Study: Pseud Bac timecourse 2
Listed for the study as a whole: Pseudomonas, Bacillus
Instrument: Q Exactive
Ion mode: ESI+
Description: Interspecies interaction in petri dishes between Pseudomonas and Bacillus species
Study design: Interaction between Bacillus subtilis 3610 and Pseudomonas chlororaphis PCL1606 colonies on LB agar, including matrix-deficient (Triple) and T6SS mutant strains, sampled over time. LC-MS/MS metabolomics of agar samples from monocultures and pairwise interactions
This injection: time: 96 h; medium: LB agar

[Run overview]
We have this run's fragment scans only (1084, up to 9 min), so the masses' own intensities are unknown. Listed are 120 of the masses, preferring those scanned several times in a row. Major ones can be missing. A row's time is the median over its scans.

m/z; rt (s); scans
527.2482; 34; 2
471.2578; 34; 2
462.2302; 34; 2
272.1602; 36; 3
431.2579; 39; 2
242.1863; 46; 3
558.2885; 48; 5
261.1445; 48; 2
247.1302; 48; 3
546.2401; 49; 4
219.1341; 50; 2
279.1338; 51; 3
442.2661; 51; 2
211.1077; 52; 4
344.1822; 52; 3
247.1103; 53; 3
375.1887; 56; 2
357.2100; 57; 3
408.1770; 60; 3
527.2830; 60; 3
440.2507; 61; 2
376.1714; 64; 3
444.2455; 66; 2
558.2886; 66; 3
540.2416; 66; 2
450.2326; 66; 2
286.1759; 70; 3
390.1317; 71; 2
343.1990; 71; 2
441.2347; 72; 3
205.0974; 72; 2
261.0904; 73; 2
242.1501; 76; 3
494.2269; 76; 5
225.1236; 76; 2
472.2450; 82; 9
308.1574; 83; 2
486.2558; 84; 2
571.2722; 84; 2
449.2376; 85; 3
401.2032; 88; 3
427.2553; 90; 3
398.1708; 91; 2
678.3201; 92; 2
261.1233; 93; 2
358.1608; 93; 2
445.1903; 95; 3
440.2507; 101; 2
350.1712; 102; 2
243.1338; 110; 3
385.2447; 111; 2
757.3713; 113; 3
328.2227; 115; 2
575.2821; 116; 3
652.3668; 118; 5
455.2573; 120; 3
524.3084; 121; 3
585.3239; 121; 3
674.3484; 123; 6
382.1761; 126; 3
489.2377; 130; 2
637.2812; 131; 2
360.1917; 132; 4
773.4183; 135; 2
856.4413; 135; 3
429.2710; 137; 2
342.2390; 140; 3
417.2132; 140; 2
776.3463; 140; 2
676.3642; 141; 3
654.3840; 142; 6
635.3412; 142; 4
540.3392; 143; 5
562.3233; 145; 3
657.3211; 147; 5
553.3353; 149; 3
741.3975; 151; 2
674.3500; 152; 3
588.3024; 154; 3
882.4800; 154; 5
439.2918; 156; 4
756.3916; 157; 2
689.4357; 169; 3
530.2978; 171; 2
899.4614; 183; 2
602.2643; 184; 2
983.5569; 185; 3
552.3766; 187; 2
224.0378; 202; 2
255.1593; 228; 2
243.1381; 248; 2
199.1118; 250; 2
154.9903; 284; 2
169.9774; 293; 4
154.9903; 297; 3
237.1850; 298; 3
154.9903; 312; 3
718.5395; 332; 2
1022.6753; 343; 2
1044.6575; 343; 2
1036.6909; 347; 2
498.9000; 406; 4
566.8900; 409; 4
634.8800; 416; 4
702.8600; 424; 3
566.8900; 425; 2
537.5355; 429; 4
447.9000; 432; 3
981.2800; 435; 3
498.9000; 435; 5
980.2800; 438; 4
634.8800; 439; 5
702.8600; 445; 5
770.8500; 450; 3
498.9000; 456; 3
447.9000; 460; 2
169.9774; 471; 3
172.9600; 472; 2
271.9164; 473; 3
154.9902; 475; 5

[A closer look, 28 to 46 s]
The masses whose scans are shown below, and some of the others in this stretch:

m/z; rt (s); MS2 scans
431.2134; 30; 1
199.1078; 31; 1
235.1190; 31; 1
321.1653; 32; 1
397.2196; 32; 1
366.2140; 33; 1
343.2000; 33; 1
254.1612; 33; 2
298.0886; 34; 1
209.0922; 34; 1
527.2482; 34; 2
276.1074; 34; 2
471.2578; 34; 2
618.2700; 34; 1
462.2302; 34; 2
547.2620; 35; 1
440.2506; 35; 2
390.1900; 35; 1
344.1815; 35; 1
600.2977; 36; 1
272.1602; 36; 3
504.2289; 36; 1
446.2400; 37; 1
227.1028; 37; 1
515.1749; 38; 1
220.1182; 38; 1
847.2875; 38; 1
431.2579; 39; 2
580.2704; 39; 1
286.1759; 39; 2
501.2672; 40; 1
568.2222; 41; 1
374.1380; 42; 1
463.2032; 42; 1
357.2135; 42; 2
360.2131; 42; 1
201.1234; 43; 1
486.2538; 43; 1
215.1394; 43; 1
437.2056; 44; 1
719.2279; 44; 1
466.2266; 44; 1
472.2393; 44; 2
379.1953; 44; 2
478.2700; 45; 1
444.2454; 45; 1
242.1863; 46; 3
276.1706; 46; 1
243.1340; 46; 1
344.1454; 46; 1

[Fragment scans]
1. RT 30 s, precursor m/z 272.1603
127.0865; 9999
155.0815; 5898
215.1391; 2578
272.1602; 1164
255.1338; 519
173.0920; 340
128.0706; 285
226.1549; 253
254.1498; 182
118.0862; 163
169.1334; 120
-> [M+H]+ of C12H21N3O4; a weak lead is Gly-Pro-Val, CC(C)C(NC(=O)C1CCCN1C(=O)CN)C(=O)O or something close to it. Estimated probability 0.64. Likely class: Polypeptides.
Assigned peaks:
- m/z 272.1602 C12H22N3O4+ precursor
- m/z 255.1338 C12H19N2O4+ (NH3 lost)
- m/z 215.1391 C10H19N2O3+ (C2H3NO lost)
- m/z 155.0815 C7H11N2O2+ (C5H11NO2 lost)
- m/z 127.0865 C6H11N2O+ (C6H11NO3 lost)

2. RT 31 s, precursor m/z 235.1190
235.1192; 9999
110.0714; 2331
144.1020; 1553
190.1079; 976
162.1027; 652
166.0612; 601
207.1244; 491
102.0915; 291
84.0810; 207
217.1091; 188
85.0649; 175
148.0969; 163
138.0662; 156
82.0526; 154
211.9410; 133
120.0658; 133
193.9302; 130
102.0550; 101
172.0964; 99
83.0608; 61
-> [M+H]+ of C11H14N4O2; best candidate, uncertain: Cyclo(his-pro), O=C1C(Cc2cnc[nH]2)N=C(O)C2CCCN12. Estimated probability 0.51. Likely class: Carboxylic acids and derivatives.
Assigned peaks:
- m/z 235.1192 C11H15N4O2+ precursor
- m/z 217.1091 C11H13N4O+ (H2O lost)
- m/z 207.1244 C10H15N4O+ (CO lost)
- m/z 166.0612 C7H8N3O2+ (C4H7N lost)
- m/z 162.1027 C9H12N3+ (C2H3NO2 lost)
- m/z 138.0662 C6H8N3O+ (C5H7NO lost)
- m/z 110.0714 C5H8N3+ (C6H7NO2 lost)
- m/z 102.0915 C5H12NO+ (C6H3N3O lost)
- m/z 102.0550 C4H8NO2+ (C7H7N3 lost)
- m/z 85.0649 C5H9O+ (C6H6N4O lost)
- m/z 84.0810 C5H10N+ (C6H5N3O2 lost)
Candidates for C11H14N4O2 [M+H]+, with the chance of each:
- Cyclo(his-pro), O=C1C(Cc2cnc[nH]2)N=C(O)C2CCCN12: 51%
- other: 49%

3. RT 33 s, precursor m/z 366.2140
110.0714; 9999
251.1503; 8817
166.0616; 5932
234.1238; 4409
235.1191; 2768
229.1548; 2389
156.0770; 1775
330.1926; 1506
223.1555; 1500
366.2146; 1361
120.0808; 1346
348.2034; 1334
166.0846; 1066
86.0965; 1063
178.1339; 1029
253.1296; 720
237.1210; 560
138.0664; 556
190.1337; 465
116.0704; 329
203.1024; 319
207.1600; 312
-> Ion C17H28N5O4+, likely [M+H]+ of C17H27N5O4; structure open. Estimated probability 0.97.
Assigned peaks:
- m/z 366.2146 C17H28N5O4+ precursor
- m/z 348.2034 C17H26N5O3+ (H2O lost)
- m/z 330.1926 C17H24N5O2+ (2 H2O lost)
- m/z 253.1296 C11H17N4O3+ (C6H11NO lost)
- m/z 251.1503 C12H19N4O2+ (C5H9NO2 lost)
- m/z 235.1191 C11H15N4O2+ (C6H13NO2 lost)
- m/z 234.1238 C12H16N3O2+ (C5H12N2O2 lost)
- m/z 229.1548 C11H21N2O3+ (C6H7N3O lost)
- m/z 223.1555 C11H19N4O+ (C6H9NO3 lost)
- m/z 190.1337 C11H16N3+ (C6H12N2O4 lost)
- m/z 178.1339 C10H16N3+ (C7H12N2O4 lost)
- m/z 166.0846 C7H10N4O+•
- m/z 166.0616 C7H8N3O2+
- m/z 156.0770 C6H10N3O2+
- m/z 138.0664 C6H8N3O+
- m/z 120.0808 C8H10N+
- m/z 110.0714 C5H8N3+
- m/z 86.0965 C5H12N+
Candidates for C17H27N5O4 [M+H]+, with the chance of each:
- CC(C)CC(N)C(=O)NC(Cc1cnc[nH]1)C(=O)N1CCCC1C(=O)O: 47%
- CCC(C)C(N)C(=O)NC(Cc1cnc[nH]1)C(=O)N1CCCC1C(=O)O: 11%
- other: 42%

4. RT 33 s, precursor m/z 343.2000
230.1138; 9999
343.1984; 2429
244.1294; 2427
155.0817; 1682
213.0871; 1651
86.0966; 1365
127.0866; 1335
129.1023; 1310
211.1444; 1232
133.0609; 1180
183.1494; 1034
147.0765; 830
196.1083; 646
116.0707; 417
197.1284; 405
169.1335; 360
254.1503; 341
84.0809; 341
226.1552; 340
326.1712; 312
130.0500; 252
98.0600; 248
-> Ion C15H27N4O5+, likely [M+H]+ of C15H26N4O5; structure open. Estimated probability 0.99.
Assigned peaks:
- m/z 343.1984 C15H27N4O5+ precursor
- m/z 244.1294 C10H18N3O4+ (C5H9NO lost)
- m/z 230.1138 C9H16N3O4+ (C6H11NO lost)
- m/z 213.0871 C9H13N2O4+ (C6H14N2O lost)
- m/z 211.1444 C11H19N2O2+ (C4H8N2O3 lost)
- m/z 197.1284 C10H17N2O2+ (C5H10N2O3 lost)
- m/z 196.1083 C9H14N3O2+ (C6H13NO3 lost)
- m/z 183.1494 C10H19N2O+ (C5H8N2O4 lost)
- m/z 155.0817 C7H11N2O2+ (C8H16N2O3 lost)
- m/z 147.0765 C5H11N2O3+ (C10H16N2O2 lost)
- m/z 133.0609 C4H9N2O3+
- m/z 129.1023 C6H13N2O+
- m/z 127.0866 C6H11N2O+
- m/z 116.0707 C5H10NO2+
- m/z 86.0966 C5H12N+

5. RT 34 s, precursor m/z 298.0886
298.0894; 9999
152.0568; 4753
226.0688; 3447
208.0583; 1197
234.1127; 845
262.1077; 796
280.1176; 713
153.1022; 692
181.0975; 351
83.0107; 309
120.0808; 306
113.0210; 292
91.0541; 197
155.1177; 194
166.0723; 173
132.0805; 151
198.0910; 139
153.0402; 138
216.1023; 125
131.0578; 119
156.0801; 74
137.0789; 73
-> Ion formula C11H17NNaO7+; adduct and structure open. This scan alone may not settle the call.

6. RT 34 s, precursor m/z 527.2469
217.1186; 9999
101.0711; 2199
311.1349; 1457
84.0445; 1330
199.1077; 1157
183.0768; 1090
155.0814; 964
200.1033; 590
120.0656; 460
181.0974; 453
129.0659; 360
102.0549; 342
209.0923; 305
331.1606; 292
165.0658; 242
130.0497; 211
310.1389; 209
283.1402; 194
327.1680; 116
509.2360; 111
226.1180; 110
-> Ion C22H35N6O9+, likely [M+H]+ of C22H34N6O9; structure open. Estimated probability 0.99. Likely class: Polypeptides.
Assigned peaks:
- m/z 200.1033 C8H14N3O3+
- m/z 199.1077 C9H15N2O3+
- m/z 183.0768 C8H11N2O3+
- m/z 181.0974 C9H13N2O2+
- m/z 155.0814 C7H11N2O2+
- m/z 120.0656 C4H10NO3+
- m/z 101.0711 C4H9N2O+
- m/z 84.0445 C4H6NO+
Candidates for C22H34N6O9 [M+H]+, with the chance of each:
- CC(NC(=O)C1CCC(=O)N1)C(=O)NC(CCC(N)=O)C(=O)N1CCCC1C(=O)NC(C(=O)O)C(C)O (in silico): 18%
- other: 82%

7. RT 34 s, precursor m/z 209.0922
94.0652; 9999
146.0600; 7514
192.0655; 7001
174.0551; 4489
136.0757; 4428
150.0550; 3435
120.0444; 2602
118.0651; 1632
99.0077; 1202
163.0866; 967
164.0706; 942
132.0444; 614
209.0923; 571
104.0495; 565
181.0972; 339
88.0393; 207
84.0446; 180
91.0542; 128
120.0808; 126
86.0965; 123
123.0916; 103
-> Putatively Kynurenine (C10H12N2O3, [M+H]+): Nc1ccccc1C(=O)CC(N)C(=O)O. Belongs to Organic oxygen compounds / Organooxygen compounds.
Assigned peaks:
- m/z 209.0923 C10H13N2O3+ precursor
- m/z 192.0655 C10H10NO3+ (NH3 lost)
- m/z 174.0551 C10H8NO2+ (H2O + NH3 lost)
- m/z 164.0706 C9H10NO2+ (CH3NO lost)
- m/z 163.0866 C9H11N2O+ (CH2O2 lost)
- m/z 150.0550 C8H8NO2+ (C2H5NO lost)
- m/z 146.0600 C9H8NO+ (CH5NO2 lost)
- m/z 136.0757 C8H10NO+ (*CC(=O)c1ccccc1N)
- m/z 132.0444 C8H6NO+ (C2H7NO2 lost)
- m/z 120.0444 C7H6NO+ (*C(=O)c1ccccc1N)
- m/z 118.0651 C8H8N+ (C2H5NO3 lost)
- m/z 104.0495 C7H6N+ (C3H7NO3 lost)
- m/z 99.0077 C4H3O3+ (C6H10N2 lost)
- m/z 94.0652 C6H8N+ (*c1ccccc1N)
- m/z 88.0393 C3H6NO2+ (C7H7NO lost)

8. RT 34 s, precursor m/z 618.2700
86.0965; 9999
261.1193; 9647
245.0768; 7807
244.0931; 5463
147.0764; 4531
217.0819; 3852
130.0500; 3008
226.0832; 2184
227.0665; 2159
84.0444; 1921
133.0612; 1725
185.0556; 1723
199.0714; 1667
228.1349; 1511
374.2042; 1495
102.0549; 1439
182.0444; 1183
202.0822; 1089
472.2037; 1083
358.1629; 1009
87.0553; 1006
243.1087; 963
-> Ion C24H40N7O12+, likely [M+H]+ of C24H39N7O12; structure open. Estimated probability 0.99. Likely class: Polypeptides.
Assigned peaks:
- m/z 472.2037 C19H30N5O9+ (C5H10N2O3 lost)
- m/z 261.1193 C9H17N4O5+
- m/z 245.0768 C9H13N2O6+
- m/z 228.1349 C10H18N3O3+
- m/z 217.0819 C8H13N2O5+
- m/z 202.0822 C7H12N3O4+
- m/z 199.0714 C8H11N2O4+
- m/z 185.0556 C7H9N2O4+
- m/z 182.0444 C8H8NO4+
- m/z 147.0764 C5H11N2O3+
- m/z 133.0612 C4H9N2O3+
- m/z 130.0500 C5H8NO3+
- m/z 102.0549 C4H8NO2+
- m/z 87.0553 C3H7N2O+
- m/z 86.0965 C5H12N+
- m/z 84.0444 C4H6NO+

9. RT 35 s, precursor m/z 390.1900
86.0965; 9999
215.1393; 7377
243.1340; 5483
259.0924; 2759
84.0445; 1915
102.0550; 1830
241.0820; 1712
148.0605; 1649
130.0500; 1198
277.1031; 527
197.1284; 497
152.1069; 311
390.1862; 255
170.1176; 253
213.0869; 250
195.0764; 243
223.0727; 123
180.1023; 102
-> Ion C16H28N3O8+, likely [M+H]+ of C16H27N3O8; structure open. Estimated probability 0.74.
Assigned peaks:
- m/z 390.1862 C16H28N3O8+ precursor
- m/z 277.1031 C10H17N2O7+ (C6H11NO lost)
- m/z 259.0924 C10H15N2O6+ (C6H13NO2 lost)
- m/z 243.1340 C11H19N2O4+ (C5H9NO4 lost)
- m/z 241.0820 C10H13N2O5+ (C6H15NO3 lost)
- m/z 215.1393 C10H19N2O3+ (C6H9NO5 lost)
- m/z 197.1284 C10H17N2O2+ (C6H11NO6 lost)
- m/z 148.0605 C5H10NO4+
- m/z 130.0500 C5H8NO3+
- m/z 102.0550 C4H8NO2+
- m/z 86.0965 C5H12N+
- m/z 84.0445 C4H6NO+
Candidates for C16H27N3O8 [M+H]+, with the chance of each:
- Ile-Glu-Glu, CCC(C)C(N)C(=O)NC(CCC(=O)O)C(=O)NC(CCC(=O)O)C(=O)O: 9%
- Leu-Glu-Glu, CC(C)CC(N)C(=O)NC(CCC(=O)O)C(=O)NC(CCC(=O)O)C(=O)O: 4%
- other: 87%

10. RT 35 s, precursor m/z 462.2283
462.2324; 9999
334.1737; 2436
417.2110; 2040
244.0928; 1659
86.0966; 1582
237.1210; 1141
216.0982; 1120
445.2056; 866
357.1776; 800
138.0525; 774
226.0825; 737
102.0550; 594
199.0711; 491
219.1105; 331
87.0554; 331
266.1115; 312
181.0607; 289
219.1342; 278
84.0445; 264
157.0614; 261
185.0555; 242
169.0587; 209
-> Small ions: 102.0550 C4H8NO2+, 87.0554 C3H7N2O+, 86.0966 C5H12N+, 84.0445 C4H6NO+. Often a marker: 86.0966 (leucine or isoleucine immonium); isomers are possible.

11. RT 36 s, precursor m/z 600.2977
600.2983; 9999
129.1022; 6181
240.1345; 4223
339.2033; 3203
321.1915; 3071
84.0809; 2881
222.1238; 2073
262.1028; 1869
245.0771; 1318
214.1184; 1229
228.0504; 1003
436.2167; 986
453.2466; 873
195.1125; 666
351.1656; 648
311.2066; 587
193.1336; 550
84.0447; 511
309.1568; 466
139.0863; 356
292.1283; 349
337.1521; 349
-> Ion C25H42N7O10+, likely [M+H]+ of C25H41N7O10; structure open. Estimated probability 0.99. Likely class: Peptidomimetics.
Assigned peaks:
- m/z 600.2983 C25H42N7O10+ precursor
- m/z 309.1568 C14H21N4O4+
- m/z 292.1283 C14H18N3O4+
- m/z 262.1028 C9H16N3O6+
- m/z 240.1345 C11H18N3O3+
- m/z 228.0504 C9H10NO6+
- m/z 222.1238 C11H16N3O2+
- m/z 214.1184 C9H16N3O3+
- m/z 195.1125 C10H15N2O2+
- m/z 193.1336 C11H17N2O+
- m/z 139.0863 C7H11N2O+
- m/z 129.1022 C6H13N2O+
- m/z 84.0809 C5H10N+
- m/z 84.0447 C4H6NO+
Candidates for C25H41N7O10 [M+H]+, with the chance of each:
- CC(C)C(NC(=O)C(CCCCN)NC(=O)C1CCC(=O)N1)C(=O)NC(CC(N)=O)C(=O)NC(CCC(=O)O)C(=O)O (in silico): 13%
- other: 87%

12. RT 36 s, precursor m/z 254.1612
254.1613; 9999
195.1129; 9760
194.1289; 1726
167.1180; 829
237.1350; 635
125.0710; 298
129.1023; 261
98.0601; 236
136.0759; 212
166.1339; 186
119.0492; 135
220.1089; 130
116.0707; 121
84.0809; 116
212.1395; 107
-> Ion formula C11H20N5O2+; adduct and structure open. Estimated probability 1.00. Likely class: Carboxylic acids and derivatives.
Assigned peaks:
- m/z 254.1613 C11H20N5O2+ precursor
- m/z 237.1350 C11H17N4O2+ (NH3 lost)
- m/z 195.1129 C10H15N2O2+ (CH5N3 lost)
- m/z 194.1289 C10H16N3O+ (CH4N2O lost)
- m/z 167.1180 C9H15N2O+ (C2H5N3O lost)

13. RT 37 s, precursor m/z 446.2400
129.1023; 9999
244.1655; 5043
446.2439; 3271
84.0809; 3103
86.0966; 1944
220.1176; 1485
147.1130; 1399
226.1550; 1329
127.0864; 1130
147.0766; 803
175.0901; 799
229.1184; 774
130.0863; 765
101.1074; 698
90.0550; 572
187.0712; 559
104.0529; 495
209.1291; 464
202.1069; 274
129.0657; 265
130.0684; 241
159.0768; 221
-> Ranked ion formulas (unconfirmed): C22H32N5O5+, score 0.10. Small ions: 147.1130 C6H15N2O2+, 147.0766 C5H11N2O3+, 130.0863 C6H12NO2+, 129.1023 C6H13N2O+, 101.1074 C5H13N2+, 90.0550 C3H8NO2+, 86.0966 C5H12N+, 84.0809 C5H10N+. Often a marker: 86.0966 (leucine or isoleucine immonium), 84.0809 (lysine or pipecolate immonium); isomers are possible.

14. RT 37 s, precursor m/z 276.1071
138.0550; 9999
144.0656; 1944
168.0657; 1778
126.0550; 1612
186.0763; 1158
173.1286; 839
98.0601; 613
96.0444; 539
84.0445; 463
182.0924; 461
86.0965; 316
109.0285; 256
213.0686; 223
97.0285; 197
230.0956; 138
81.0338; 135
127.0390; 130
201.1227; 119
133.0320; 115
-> [M+H-H2O]+ of C11H19NO8, probably N-Acetylmuramic Acid, CC(=O)NC1C(O)OC(CO)C(O)C1OC(C)C(=O)O. Estimated probability 0.77. Likely class: Organooxygen compounds.
Assigned peaks:
- m/z 186.0763 C8H12NO4+ (C3H6O3 lost)
- m/z 168.0657 C8H10NO3+ (C3H8O4 lost)
- m/z 144.0656 C6H10NO3+ (C5H8O4 lost)
- m/z 138.0550 C7H8NO2+ (C4H10O5 lost)
- m/z 126.0550 C6H8NO2+ (C5H10O5 lost)
- m/z 98.0601 C5H8NO+ (C6H10O6 lost)
- m/z 96.0444 C5H6NO+ (C6H12O6 lost)
- m/z 84.0445 C4H6NO+ (C7H12O6 lost)
Candidates, with the chance of each:
- N-Acetylmuramic Acid, CC(=O)NC1C(O)OC(CO)C(O)C1OC(C)C(=O)O as [M+H-H2O]+: 77%
- CC(O)=NC1C2OCC(O2)C(O)C1OC(C)C(=O)O as [M+H]+: 13%
- other: 10%

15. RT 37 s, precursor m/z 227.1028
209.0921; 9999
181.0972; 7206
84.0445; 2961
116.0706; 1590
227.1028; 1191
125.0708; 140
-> [M+H]+ of C10H14N2O4; a weak lead is PyroGlu-Pro, O=C1CCC(C(=O)N2CCCC2C(=O)O)N1 or something close to it. Estimated probability 0.52. Likely class: Carboxylic acids and derivatives.
Assigned peaks:
- m/z 227.1028 C10H15N2O4+ precursor
- m/z 209.0921 C10H13N2O3+ (H2O lost)
- m/z 181.0972 C9H13N2O2+ (CH2O2 lost)
- m/z 116.0706 C5H10NO2+ (C5H5NO2 lost)
- m/z 84.0445 C4H6NO+ (C6H9NO3 lost)

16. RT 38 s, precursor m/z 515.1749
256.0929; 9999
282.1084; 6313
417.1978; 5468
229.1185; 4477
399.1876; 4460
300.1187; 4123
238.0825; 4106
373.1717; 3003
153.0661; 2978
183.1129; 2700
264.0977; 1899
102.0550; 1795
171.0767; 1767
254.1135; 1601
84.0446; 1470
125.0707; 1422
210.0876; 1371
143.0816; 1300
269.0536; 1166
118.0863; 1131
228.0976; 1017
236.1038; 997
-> Ion C17H32N4O12P+, likely [M+H]+ of C17H31N4O12P; structure open. Estimated probability 0.98.
Assigned peaks:
- m/z 417.1978 C17H29N4O8+ (H3PO4 lost)
- m/z 300.1187 C12H18N3O6+
- m/z 282.1084 C12H16N3O5+
- m/z 269.0536 C7H14N2O7P+
- m/z 264.0977 C12H14N3O4+
- m/z 256.0929 C10H14N3O5+
- m/z 254.1135 C11H16N3O4+
- m/z 238.0825 C10H12N3O4+
- m/z 229.1185 C10H17N2O4+
- m/z 228.0976 C9H14N3O4+
- m/z 210.0876 C9H12N3O3+
- m/z 183.1129 C9H15N2O2+
- m/z 171.0767 C7H11N2O3+
- m/z 153.0661 C7H9N2O2+
- m/z 143.0816 C6H11N2O2+
- m/z 125.0707 C6H9N2O+
- m/z 118.0863 C5H12NO2+
- m/z 102.0550 C4H8NO2+
- m/z 84.0446 C4H6NO+

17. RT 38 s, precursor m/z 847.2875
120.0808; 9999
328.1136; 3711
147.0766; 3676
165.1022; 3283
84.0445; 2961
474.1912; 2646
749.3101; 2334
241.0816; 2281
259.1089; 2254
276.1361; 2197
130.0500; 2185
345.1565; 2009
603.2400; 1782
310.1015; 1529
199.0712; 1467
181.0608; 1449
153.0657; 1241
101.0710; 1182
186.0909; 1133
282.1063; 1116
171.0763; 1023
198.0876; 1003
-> Ion formula probably C32H48N8O17P+. Estimated probability 0.57.
Assigned peaks:
- m/z 749.3101 C32H45N8O13+ (H3PO4 lost)
- m/z 198.0876 C8H12N3O3+
- m/z 181.0608 C8H9N2O3+
- m/z 147.0766 C5H11N2O3+
- m/z 130.0500 C5H8NO3+
- m/z 120.0808 C8H10N+
- m/z 101.0710 C4H9N2O+
- m/z 84.0445 C4H6NO+

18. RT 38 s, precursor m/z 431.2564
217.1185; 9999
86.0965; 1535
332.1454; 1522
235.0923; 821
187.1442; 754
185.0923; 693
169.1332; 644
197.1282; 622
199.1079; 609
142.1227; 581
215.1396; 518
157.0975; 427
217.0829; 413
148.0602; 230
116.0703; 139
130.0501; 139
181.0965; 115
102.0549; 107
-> Small ions: 142.1227 C8H16NO+, 86.0965 C5H12N+. Often a marker: 86.0965 (leucine or isoleucine immonium); isomers are possible.

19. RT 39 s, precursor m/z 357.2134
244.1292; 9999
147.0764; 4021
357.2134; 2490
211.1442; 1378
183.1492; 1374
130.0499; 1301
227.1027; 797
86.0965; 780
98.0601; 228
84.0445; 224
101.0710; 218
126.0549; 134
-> [M+H]+ of C16H28N4O5; a weak lead is Ile-Pro-Gln, CCC(C)C(N)C(=O)N1CCCC1C(=O)NC(CCC(N)=O)C(=O)O or something close to it. Estimated probability 0.53.
Assigned peaks:
- m/z 357.2134 C16H29N4O5+ precursor
- m/z 244.1292 C10H18N3O4+ (C6H11NO lost)
- m/z 227.1027 C10H15N2O4+ (C6H14N2O lost)
- m/z 211.1442 C11H19N2O2+ (C5H10N2O3 lost)
- m/z 183.1492 C10H19N2O+ (C6H10N2O4 lost)
- m/z 147.0764 C5H11N2O3+
- m/z 130.0499 C5H8NO3+
- m/z 86.0965 C5H12N+
Candidates for C16H28N4O5 [M+H]+, with the chance of each:
- Ile-Pro-Gln, CCC(C)C(N)C(=O)N1CCCC1C(=O)NC(CCC(N)=O)C(=O)O: 38%
- Leu-Pro-Gln, CC(C)CC(N)C(=O)N1CCCC1C(=O)NC(CCC(N)=O)C(=O)O: 20%
- other: 42%

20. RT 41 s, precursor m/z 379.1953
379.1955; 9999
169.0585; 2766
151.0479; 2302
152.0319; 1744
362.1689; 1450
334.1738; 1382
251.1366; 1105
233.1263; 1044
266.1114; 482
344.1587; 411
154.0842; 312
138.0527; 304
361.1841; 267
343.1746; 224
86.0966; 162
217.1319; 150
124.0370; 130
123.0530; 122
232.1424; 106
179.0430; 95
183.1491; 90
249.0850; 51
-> Comes out with scan 19, and the two masses fit one molecule, C16H28N4O5, as [M+H]+ there and [M+Na]+ here. The ion is then C16H28N4NaO5+.
Assigned peaks:
- m/z 379.1955 C16H28N4NaO5+ precursor
- m/z 362.1689 C16H25N3NaO5+ (NH3 lost)
- m/z 361.1841 C16H26N4NaO4+ (H2O lost)
- m/z 334.1738 C15H25N3NaO4+ (CH3NO lost)
- m/z 266.1114 C10H17N3NaO4+ (C6H11NO lost)
- m/z 251.1366 C11H20N2NaO3+ (C5H8N2O2 lost)
- m/z 233.1263 C11H18N2NaO2+ (C5H10N2O3 lost)
- m/z 217.1319 C11H18N2NaO+ (C5H10N2O4 lost)
- m/z 169.0585 C5H10N2NaO3+
- m/z 154.0842 C6H13NNaO2+
- m/z 152.0319 C5H7NNaO3+
- m/z 151.0479 C5H8N2NaO2+
- m/z 138.0527 C5H9NNaO2+
- m/z 124.0370 C4H7NNaO2+
- m/z 123.0530 C4H8N2NaO+
- m/z 86.0966 C5H12N+

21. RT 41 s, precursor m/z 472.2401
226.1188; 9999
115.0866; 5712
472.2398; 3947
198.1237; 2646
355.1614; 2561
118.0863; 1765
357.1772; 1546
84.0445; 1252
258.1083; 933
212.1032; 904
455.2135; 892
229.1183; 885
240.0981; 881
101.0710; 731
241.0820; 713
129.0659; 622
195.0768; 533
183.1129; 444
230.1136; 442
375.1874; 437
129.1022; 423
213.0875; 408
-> Ion C20H34N5O8+, likely [M+H]+ of C20H33N5O8; structure open. Estimated probability 1.00. Likely class: Carboxylic acids and derivatives.
Assigned peaks:
- m/z 472.2398 C20H34N5O8+ precursor
- m/z 455.2135 C20H31N4O8+ (NH3 lost)
- m/z 375.1874 C15H27N4O7+ (C5H7NO lost)
- m/z 357.1772 C15H25N4O6+ (C5H9NO2 lost)
- m/z 355.1614 C15H23N4O6+ (C5H11NO2 lost)
- m/z 258.1083 C10H16N3O5+
- m/z 241.0820 C10H13N2O5+
- m/z 240.0981 C10H14N3O4+
- m/z 230.1136 C9H16N3O4+
- m/z 229.1183 C10H17N2O4+
- m/z 226.1188 C10H16N3O3+
- m/z 213.0875 C9H13N2O4+
- m/z 212.1032 C9H14N3O3+
- m/z 198.1237 C9H16N3O2+
- m/z 195.0768 C9H11N2O3+
- m/z 183.1129 C9H15N2O2+
- m/z 129.1022 C6H13N2O+
- m/z 129.0659 C5H9N2O2+
- m/z 118.0863 C5H12NO2+
- m/z 115.0866 C5H11N2O+
- m/z 101.0710 C4H9N2O+
- m/z 84.0445 C4H6NO+
Candidates for C20H33N5O8 [M+H]+, with the chance of each:
- CC(C)C(NC(=O)C(CCC(=O)O)NC(=O)C(CCC(N)=O)NC(=O)C1CCCN1)C(=O)O (in silico): 17%
- other: 83%

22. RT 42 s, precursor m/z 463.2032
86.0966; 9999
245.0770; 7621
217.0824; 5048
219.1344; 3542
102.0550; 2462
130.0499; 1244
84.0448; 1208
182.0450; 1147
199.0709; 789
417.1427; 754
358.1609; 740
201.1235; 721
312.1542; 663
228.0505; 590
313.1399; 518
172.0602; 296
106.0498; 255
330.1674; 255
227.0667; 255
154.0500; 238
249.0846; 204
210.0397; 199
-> Ion C18H31N4O10+, likely [M+H]+ of C18H30N4O10; structure open. Estimated probability 1.00. Likely class: Polypeptides.
Assigned peaks:
- m/z 358.1609 C15H24N3O7+ (C3H7NO3 lost)
- m/z 313.1399 C14H21N2O6+ (C4H10N2O4 lost)
- m/z 312.1542 C14H22N3O5+ (C4H9NO5 lost)
- m/z 245.0770 C9H13N2O6+
- m/z 228.0505 C9H10NO6+
- m/z 219.1344 C9H19N2O4+
- m/z 217.0824 C8H13N2O5+
- m/z 201.1235 C9H17N2O3+
- m/z 199.0709 C8H11N2O4+
- m/z 182.0450 C8H8NO4+
- m/z 130.0499 C5H8NO3+
- m/z 102.0550 C4H8NO2+
- m/z 86.0966 C5H12N+
- m/z 84.0448 C4H6NO+
Candidates for C18H30N4O10 [M+H]+, with the chance of each:
- CC(C)CC(NC(=O)C(CCC(=O)O)NC(=O)C(N)CC(=O)O)C(=O)NC(CO)C(=O)O (in silico): 6%
- CCC(C)C(NC(=O)C(CCC(=O)O)NC(=O)C(N)CC(=O)O)C(=O)NC(CO)C(=O)O (in silico): 4%
- other: 90%

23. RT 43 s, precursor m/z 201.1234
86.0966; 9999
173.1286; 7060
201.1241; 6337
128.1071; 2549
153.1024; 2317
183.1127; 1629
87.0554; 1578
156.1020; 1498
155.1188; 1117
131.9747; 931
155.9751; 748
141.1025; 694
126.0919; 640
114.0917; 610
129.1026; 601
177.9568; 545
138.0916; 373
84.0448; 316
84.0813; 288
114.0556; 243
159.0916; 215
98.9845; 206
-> Ion formula C9H17N2O3+; adduct and structure open. Estimated probability 1.00. Likely class: Carboxylic acids and derivatives.
Assigned peaks:
- m/z 201.1241 C9H17N2O3+ precursor
- m/z 183.1127 C9H15N2O2+ (H2O lost)
- m/z 173.1286 C8H17N2O2+ (CO lost)
- m/z 156.1020 C8H14NO2+ (CH3NO lost)
- m/z 155.1188 C8H15N2O+ (CH2O2 lost)
- m/z 153.1024 C8H13N2O+ (CH4O2 lost)
- m/z 141.1025 C7H13N2O+ (C2H4O2 lost)
- m/z 129.1026 C6H13N2O+ (C3H4O2 lost)
- m/z 128.1071 C7H14NO+ (C2H3NO2 lost)
- m/z 126.0919 C7H12NO+ (C2H5NO2 lost)
- m/z 114.0917 C6H12NO+ (C3H5NO2 lost)
- m/z 87.0554 C3H7N2O+ (C6H10O2 lost)
- m/z 86.0966 C5H12N+ (C4H5NO3 lost)

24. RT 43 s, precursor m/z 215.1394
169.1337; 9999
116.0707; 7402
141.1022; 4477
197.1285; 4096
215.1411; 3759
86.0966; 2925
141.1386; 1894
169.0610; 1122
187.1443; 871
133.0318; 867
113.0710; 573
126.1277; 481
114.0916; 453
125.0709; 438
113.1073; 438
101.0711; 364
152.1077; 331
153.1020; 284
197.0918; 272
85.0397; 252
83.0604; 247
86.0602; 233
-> Ion formula C10H19N2O3+; adduct and structure open. Possibly formed in the source. Estimated probability 1.00.
Assigned peaks:
- m/z 215.1411 C10H19N2O3+ precursor
- m/z 197.1285 C10H17N2O2+ (H2O lost)
- m/z 187.1443 C9H19N2O2+ (CO lost)
- m/z 169.1337 C9H17N2O+ (CH2O2 lost)
- m/z 141.1386 C8H17N2+ (C2H2O3 lost)
- m/z 141.1022 C7H13N2O+ (C3H6O2 lost)
- m/z 126.1277 C8H16N+ (C2H3NO3 lost)
- m/z 125.0709 C6H9N2O+ (C4H10O2 lost)
- m/z 116.0707 C5H10NO2+ (C5H9NO lost)
- m/z 114.0916 C6H12NO+ (C4H7NO2 lost)
- m/z 113.1073 C6H13N2+ (C4H6O3 lost)
- m/z 113.0710 C5H9N2O+ (C5H10O2 lost)
- m/z 86.0966 C5H12N+ (C5H7NO3 lost)

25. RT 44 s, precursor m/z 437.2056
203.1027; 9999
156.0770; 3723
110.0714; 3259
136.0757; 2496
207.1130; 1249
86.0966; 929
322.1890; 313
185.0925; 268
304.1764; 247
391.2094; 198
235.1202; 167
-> Ion C20H29N4O7+, likely [M+H]+ of C20H28N4O7; structure open. Estimated probability 0.94. Likely class: Polypeptides.
Assigned peaks:
- m/z 207.1130 C11H15N2O2+
- m/z 203.1027 C8H15N2O4+
- m/z 156.0770 C6H10N3O2+
- m/z 136.0757 C8H10NO+
- m/z 110.0714 C5H8N3+
- m/z 86.0966 C5H12N+
Candidates for C20H28N4O7 [M+H]+, with the chance of each:
- CC(NC(=O)C(N)Cc1ccc(O)cc1)C(=O)N1CCCC1C(=O)NC(CO)C(=O)O (in silico): 14%
- CC(N)C(=O)NC(Cc1ccc(O)cc1)C(=O)N1CCCC1C(=O)NC(CO)C(=O)O (in silico): 3%
- other: 83%

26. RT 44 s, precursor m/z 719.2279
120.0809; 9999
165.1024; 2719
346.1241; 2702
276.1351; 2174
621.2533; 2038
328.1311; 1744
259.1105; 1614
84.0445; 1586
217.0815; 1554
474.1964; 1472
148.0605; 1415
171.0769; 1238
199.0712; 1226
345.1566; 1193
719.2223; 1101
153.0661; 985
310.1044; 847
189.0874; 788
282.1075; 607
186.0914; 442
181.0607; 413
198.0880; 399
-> [M+H]+ of C27H39N6O15P; a weak lead is NC(=O)CCC(NC(=O)C(N)Cc1ccccc1)C(=O)NC(COP(=O)(O)O)C(=O)NC(CCC(=O)O)C(=O)NC(CCC(=O)O)C(=O)O or something close to it. Estimated probability 0.52. Likely class: Polypeptides.
Assigned peaks:
- m/z 719.2223 C27H40N6O15P+ precursor
- m/z 621.2533 C27H37N6O11+ (H3PO4 lost)
- m/z 189.0874 C7H13N2O4+
- m/z 186.0914 C12H12NO+
- m/z 171.0769 C7H11N2O3+
- m/z 165.1024 C9H13N2O+
- m/z 153.0661 C7H9N2O2+
- m/z 148.0605 C5H10NO4+
- m/z 120.0809 C8H10N+
- m/z 84.0445 C4H6NO+
Candidates for C27H39N6O15P [M+H]+, with the chance of each:
- NC(=O)CCC(NC(=O)C(N)Cc1ccccc1)C(=O)NC(COP(=O)(O)O)C(=O)NC(CCC(=O)O)C(=O)NC(CCC(=O)O)C(=O)O: 26%
- other: 74%

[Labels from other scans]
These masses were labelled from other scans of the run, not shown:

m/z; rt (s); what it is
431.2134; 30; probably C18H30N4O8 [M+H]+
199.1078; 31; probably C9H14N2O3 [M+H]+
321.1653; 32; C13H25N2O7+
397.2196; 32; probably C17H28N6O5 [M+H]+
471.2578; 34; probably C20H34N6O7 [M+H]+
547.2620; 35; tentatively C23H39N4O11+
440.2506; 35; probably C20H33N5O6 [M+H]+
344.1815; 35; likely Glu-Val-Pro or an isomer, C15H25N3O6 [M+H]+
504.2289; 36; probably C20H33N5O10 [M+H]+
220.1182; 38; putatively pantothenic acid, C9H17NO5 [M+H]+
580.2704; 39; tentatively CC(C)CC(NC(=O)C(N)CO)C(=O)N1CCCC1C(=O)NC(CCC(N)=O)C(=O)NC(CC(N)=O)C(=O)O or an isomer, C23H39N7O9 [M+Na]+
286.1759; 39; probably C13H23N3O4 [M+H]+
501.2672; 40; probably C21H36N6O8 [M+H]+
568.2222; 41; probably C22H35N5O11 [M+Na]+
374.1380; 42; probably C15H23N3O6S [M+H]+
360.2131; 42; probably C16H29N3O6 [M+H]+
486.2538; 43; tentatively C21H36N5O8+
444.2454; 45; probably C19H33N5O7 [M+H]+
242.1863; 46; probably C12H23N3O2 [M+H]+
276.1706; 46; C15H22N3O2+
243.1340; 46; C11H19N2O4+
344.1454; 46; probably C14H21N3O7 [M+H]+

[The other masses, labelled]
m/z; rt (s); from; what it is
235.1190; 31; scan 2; tentatively Cyclo(his-pro), C11H14N4O2 [M+H]+
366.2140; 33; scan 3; probably C17H27N5O4 [M+H]+
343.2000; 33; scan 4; probably C15H26N4O5 [M+H]+
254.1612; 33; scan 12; C11H20N5O2+
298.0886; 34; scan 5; probably C11H17NNaO7+
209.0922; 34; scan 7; putatively Kynurenine, C10H12N2O3 [M+H]+
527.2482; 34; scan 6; probably C22H34N6O9 [M+H]+
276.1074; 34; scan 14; likely N-Acetylmuramic Acid, C11H19NO8 [M+H-H2O]+
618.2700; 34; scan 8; probably C24H39N7O12 [M+H]+
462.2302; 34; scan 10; unassigned
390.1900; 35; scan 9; probably C16H27N3O8 [M+H]+
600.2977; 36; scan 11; probably C25H41N7O10 [M+H]+
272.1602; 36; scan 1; tentatively Gly-Pro-Val or an isomer, C12H21N3O4 [M+H]+
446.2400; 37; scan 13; unassigned
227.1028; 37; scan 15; tentatively PyroGlu-Pro or an isomer, C10H14N2O4 [M+H]+
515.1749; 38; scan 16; probably C17H31N4O12P [M+H]+
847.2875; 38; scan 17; tentatively C32H48N8O17P+
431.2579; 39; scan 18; unassigned
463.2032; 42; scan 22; probably C18H30N4O10 [M+H]+
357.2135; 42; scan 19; tentatively Ile-Pro-Gln or an isomer, C16H28N4O5 [M+H]+
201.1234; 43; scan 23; C9H17N2O3+
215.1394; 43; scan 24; C10H19N2O3+
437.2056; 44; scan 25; probably C20H28N4O7 [M+H]+
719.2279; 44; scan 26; tentatively NC(=O)CCC(NC(=O)C(N)Cc1ccccc1)C(=O)NC(COP(=O)(O)O)C(=O)NC(CCC(=O)O)C(=O)NC(CCC(=O)O)C(=O)O or an isomer, C27H39N6O15P [M+H]+
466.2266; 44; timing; probably [M+Na]+ of the molecule that gives 444.2454 (C19H33N5O7)
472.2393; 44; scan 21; probably C20H33N5O8 [M+H]+
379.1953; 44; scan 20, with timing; probably [M+Na]+ of the molecule that gives 357.2135 (tentatively Ile-Pro-Gln or an isomer)
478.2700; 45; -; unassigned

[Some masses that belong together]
- At 42 s, 2 masses probably come from one molecule, tentatively Ile-Pro-Gln or an isomer (C16H28N4O5): 357.2135 [M+H]+ and 379.1953 [M+Na]+.
- At 45 s, 2 masses probably come from one molecule, C19H33N5O7: 444.2454 [M+H]+ and 466.2266 [M+Na]+.